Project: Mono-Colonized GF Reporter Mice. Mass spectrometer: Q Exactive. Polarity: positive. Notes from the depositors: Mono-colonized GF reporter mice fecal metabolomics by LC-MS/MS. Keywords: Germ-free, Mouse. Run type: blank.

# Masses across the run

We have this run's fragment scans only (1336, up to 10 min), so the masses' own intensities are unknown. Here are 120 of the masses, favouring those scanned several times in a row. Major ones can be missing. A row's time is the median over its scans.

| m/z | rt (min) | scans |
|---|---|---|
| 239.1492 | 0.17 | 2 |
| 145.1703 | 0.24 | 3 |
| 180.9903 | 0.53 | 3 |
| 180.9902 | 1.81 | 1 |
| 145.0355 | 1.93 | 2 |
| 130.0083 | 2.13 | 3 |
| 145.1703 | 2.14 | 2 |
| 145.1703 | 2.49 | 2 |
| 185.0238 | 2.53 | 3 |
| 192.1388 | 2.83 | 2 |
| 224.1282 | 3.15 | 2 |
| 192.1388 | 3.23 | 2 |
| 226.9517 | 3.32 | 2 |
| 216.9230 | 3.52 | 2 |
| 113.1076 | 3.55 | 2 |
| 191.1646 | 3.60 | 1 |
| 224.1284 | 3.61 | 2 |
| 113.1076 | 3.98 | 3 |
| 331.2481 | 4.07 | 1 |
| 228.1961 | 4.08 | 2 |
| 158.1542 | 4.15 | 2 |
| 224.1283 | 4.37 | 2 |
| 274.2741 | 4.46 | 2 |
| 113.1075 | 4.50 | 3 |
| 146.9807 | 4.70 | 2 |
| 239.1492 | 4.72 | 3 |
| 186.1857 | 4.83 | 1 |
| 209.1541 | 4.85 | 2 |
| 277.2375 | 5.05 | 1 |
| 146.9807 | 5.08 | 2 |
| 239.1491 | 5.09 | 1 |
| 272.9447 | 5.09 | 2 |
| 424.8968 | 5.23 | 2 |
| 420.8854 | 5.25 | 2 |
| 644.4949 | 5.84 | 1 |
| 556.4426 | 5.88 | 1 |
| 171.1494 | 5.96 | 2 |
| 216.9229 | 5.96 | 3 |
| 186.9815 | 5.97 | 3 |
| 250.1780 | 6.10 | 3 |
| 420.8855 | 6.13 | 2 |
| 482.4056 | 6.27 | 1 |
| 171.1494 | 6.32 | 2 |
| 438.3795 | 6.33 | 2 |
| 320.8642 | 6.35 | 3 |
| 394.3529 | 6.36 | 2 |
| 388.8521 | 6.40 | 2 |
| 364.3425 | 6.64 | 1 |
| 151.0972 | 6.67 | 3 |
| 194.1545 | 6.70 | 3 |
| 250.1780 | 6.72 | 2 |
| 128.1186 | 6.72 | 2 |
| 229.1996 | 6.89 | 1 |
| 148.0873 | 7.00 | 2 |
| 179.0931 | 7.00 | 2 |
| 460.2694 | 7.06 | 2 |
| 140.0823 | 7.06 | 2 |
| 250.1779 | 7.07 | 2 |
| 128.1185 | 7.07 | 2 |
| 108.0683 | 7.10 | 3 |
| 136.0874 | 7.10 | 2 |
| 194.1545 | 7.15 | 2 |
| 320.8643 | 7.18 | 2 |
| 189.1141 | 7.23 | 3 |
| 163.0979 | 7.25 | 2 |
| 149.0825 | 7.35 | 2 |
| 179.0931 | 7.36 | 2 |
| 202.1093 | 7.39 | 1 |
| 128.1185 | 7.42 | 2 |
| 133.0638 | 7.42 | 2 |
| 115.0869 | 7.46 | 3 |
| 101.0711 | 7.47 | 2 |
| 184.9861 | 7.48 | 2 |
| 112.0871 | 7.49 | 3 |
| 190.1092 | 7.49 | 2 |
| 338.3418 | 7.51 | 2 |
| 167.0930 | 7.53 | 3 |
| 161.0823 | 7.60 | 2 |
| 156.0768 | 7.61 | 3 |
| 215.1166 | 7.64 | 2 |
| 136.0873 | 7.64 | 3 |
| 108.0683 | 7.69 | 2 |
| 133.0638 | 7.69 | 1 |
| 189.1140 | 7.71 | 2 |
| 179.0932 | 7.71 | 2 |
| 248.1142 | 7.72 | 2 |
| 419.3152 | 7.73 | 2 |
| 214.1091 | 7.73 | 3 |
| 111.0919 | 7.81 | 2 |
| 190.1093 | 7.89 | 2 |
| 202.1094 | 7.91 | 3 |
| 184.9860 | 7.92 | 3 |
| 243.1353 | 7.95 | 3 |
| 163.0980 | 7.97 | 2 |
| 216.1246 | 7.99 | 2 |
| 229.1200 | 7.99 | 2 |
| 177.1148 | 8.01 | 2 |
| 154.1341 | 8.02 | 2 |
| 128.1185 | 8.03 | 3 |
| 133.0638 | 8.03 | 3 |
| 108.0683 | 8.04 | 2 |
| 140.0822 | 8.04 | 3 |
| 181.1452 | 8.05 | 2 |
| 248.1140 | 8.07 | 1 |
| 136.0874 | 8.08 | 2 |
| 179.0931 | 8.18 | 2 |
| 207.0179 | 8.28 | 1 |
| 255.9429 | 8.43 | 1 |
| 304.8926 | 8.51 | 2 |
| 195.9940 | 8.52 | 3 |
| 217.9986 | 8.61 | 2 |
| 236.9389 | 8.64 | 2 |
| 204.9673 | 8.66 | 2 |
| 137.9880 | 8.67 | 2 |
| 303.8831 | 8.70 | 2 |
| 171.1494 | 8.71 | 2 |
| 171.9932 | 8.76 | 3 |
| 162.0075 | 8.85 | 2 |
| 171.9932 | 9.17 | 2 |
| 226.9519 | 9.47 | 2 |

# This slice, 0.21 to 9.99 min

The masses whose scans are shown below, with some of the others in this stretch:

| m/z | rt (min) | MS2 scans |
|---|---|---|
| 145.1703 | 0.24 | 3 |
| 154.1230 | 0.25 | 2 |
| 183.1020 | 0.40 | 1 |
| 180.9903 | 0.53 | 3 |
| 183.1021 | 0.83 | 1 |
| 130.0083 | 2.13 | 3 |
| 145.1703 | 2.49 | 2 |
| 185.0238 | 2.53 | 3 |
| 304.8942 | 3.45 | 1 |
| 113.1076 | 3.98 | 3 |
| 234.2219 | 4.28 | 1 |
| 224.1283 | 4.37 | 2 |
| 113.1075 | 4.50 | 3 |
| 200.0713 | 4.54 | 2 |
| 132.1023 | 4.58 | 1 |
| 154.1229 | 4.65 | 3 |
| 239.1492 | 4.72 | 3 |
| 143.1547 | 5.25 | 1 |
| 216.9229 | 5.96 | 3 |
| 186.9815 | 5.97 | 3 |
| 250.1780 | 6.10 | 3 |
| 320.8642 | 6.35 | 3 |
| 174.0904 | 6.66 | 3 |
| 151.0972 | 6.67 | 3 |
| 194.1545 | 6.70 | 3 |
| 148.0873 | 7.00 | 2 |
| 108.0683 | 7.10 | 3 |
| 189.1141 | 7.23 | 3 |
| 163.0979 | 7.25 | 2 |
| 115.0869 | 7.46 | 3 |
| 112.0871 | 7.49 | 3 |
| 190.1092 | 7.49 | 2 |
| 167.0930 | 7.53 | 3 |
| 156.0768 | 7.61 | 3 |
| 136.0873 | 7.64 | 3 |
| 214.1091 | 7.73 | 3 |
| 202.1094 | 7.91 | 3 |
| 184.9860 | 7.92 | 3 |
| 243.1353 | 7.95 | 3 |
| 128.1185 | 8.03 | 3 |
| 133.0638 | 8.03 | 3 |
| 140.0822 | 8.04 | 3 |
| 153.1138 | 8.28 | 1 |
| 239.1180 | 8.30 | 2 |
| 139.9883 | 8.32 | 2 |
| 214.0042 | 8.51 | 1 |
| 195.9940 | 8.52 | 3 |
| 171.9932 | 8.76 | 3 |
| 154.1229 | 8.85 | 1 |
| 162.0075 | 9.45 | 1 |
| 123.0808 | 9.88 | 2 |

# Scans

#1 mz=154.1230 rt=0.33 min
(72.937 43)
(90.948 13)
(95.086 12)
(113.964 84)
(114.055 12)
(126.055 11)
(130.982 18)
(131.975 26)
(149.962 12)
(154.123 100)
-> Ion formula probably C9H16NO+. A better scan would help confirm this. Much of the strong signal is not assigned to this ion.

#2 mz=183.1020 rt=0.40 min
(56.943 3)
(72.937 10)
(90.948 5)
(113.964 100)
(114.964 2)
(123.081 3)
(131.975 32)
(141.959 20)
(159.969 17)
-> Reads as inorganic or metal-containing ion.

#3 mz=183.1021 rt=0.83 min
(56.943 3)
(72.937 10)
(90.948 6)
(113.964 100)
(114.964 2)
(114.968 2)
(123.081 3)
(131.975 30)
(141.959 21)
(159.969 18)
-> Reads as inorganic or metal-containing ion.

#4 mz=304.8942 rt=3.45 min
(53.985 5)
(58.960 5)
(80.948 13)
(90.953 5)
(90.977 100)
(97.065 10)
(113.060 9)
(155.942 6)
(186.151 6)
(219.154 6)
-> Reads as inorganic or metal-containing ion.

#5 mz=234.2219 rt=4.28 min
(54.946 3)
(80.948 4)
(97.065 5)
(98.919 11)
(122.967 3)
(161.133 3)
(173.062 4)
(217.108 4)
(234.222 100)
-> Ion formula probably C16H28N+.

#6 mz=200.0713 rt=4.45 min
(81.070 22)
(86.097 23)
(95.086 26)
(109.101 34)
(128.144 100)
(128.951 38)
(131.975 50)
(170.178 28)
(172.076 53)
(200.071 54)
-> Ion formula probably C12H10NO2+. The call may need more than this one scan. Much of the strong signal is not assigned to this ion.

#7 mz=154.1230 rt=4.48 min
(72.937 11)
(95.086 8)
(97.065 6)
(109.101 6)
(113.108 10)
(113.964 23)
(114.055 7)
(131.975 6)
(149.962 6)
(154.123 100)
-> Ion formula probably C9H16NO+. A better scan would help confirm this.

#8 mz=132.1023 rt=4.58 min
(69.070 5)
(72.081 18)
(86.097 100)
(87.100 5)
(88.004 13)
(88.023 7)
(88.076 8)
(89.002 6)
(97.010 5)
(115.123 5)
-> Assigned product ions: 88.076 C4H10NO+, 86.097 C5H12N+, 72.081 C4H10N+. [M+H]+ of C6H13NO2; a weak lead is Leucine, CC(C)CC(N)C(=O)O or something close to it. Likely class: Carboxylic acids and derivatives.

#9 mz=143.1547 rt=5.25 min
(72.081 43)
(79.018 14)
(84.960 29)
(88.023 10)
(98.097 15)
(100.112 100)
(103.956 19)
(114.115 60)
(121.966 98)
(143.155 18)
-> Fragments: 100.112 C6H14N+, 98.097 C6H12N+, 72.081 C4H10N+. Ion C8H19N2+, likely [M+H]+ of C8H18N2; structure open.

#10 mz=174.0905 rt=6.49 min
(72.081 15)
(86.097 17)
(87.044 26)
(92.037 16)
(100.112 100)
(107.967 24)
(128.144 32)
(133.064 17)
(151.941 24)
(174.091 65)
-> By mass alone: 100.112 C6H14N+, 86.097 C5H12N+, 72.081 C4H10N+.

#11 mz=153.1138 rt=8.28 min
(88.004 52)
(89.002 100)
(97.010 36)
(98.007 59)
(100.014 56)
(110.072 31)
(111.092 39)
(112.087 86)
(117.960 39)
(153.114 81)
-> Peaks explained: 112.087 C5H10N3+, 111.092 C6H11N2+, 110.072 C5H8N3+. Ion formula probably C7H13N4+. Much of the strong signal is not assigned to this ion.

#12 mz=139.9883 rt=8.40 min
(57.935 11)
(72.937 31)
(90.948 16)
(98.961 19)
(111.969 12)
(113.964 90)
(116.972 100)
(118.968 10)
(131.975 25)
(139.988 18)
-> Reads as inorganic or metal-containing ion.

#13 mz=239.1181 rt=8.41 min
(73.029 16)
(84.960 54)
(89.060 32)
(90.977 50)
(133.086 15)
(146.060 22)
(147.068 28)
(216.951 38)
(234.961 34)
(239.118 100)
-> Composition C15H15N2O+; not identified further. A better scan would help confirm this. Much of the strong signal is not assigned to this ion.

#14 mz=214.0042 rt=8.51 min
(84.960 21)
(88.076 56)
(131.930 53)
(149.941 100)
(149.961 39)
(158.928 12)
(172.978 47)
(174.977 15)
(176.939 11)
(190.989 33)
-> Reads as inorganic or metal-containing ion.

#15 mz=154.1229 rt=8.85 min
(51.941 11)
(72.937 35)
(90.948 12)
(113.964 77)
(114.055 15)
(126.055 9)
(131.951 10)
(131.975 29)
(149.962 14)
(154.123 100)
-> Ion formula probably C9H16NO+. A better scan would help confirm this. Much of the strong signal is not assigned to this ion.

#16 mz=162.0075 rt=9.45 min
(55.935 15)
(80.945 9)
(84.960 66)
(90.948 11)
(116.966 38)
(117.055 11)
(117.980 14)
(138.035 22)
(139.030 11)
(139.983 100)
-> Reads as inorganic or metal-containing ion.

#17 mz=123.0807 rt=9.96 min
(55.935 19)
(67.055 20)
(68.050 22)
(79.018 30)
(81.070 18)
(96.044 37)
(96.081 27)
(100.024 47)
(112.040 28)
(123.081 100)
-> Assigned ions: 81.070 C6H9+, 79.018 C5H3O+, 67.055 C5H7+. Ion C8H11O+, likely [M+H]+ of C8H10O; structure open.

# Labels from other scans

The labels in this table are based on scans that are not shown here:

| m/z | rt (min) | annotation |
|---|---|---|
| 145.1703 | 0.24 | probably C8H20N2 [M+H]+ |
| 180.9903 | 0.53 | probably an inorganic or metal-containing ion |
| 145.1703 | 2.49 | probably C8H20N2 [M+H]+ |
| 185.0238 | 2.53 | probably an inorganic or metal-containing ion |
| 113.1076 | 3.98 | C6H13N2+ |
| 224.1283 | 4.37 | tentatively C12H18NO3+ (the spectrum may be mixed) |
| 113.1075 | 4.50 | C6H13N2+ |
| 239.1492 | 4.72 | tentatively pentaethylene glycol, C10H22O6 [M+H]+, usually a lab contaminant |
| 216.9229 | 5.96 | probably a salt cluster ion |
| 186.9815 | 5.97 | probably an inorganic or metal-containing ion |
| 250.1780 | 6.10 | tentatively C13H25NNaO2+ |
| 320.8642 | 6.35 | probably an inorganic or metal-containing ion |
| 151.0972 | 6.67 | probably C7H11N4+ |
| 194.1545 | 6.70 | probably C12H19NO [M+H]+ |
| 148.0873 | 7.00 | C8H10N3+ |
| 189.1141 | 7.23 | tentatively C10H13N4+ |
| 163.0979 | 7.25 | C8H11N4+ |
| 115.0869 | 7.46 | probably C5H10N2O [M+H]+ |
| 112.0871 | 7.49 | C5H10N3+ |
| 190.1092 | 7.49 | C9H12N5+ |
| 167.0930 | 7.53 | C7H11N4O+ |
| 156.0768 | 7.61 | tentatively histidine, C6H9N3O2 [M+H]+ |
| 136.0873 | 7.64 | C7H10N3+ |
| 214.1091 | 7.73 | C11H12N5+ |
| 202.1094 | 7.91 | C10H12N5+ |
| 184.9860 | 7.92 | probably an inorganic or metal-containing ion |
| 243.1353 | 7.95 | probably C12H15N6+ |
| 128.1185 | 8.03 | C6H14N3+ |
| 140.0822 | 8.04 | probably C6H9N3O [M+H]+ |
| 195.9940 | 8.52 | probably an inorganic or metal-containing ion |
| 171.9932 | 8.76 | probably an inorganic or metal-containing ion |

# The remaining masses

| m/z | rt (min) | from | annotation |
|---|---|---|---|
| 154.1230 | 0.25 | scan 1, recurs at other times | tentatively C9H16NO+ (the spectrum may be mixed) (perhaps background, or a peak's tail) |
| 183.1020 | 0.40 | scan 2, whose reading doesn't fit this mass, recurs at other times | unassigned (perhaps background, or a peak's tail) |
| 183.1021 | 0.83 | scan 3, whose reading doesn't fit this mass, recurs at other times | unassigned (perhaps background, or a peak's tail) |
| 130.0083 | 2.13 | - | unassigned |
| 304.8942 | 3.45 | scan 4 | probably an inorganic or metal-containing ion |
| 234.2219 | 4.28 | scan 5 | tentatively C16H28N+ |
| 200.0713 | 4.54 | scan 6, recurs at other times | tentatively C12H10NO2+ (the spectrum may be mixed) (perhaps background, or a peak's tail) |
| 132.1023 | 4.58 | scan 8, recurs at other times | tentatively Leucine or an isomer, C6H13NO2 [M+H]+ (perhaps background, or a peak's tail) |
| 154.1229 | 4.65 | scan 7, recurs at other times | tentatively C9H16NO+ (perhaps background, or a peak's tail) |
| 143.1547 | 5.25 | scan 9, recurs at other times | probably C8H18N2 [M+H]+ (perhaps background, or a peak's tail) |
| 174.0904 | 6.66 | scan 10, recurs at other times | unassigned (perhaps background, or a peak's tail) |
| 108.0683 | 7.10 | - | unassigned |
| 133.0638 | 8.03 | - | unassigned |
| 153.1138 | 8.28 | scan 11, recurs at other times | tentatively C7H13N4+ (the spectrum may be mixed) (perhaps background, or a peak's tail) |
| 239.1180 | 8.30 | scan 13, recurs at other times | probably C15H15N2O+ (the spectrum may be mixed) (perhaps background, or a peak's tail) |
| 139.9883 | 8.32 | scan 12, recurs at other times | probably an inorganic or metal-containing ion (perhaps background, or a peak's tail) |
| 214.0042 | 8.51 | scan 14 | probably an inorganic or metal-containing ion |
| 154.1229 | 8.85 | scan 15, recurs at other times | tentatively C9H16NO+ (the spectrum may be mixed) (perhaps background, or a peak's tail) |
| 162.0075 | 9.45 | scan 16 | probably an inorganic or metal-containing ion |
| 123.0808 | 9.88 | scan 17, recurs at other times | probably C8H10O [M+H]+ (perhaps background, or a peak's tail) |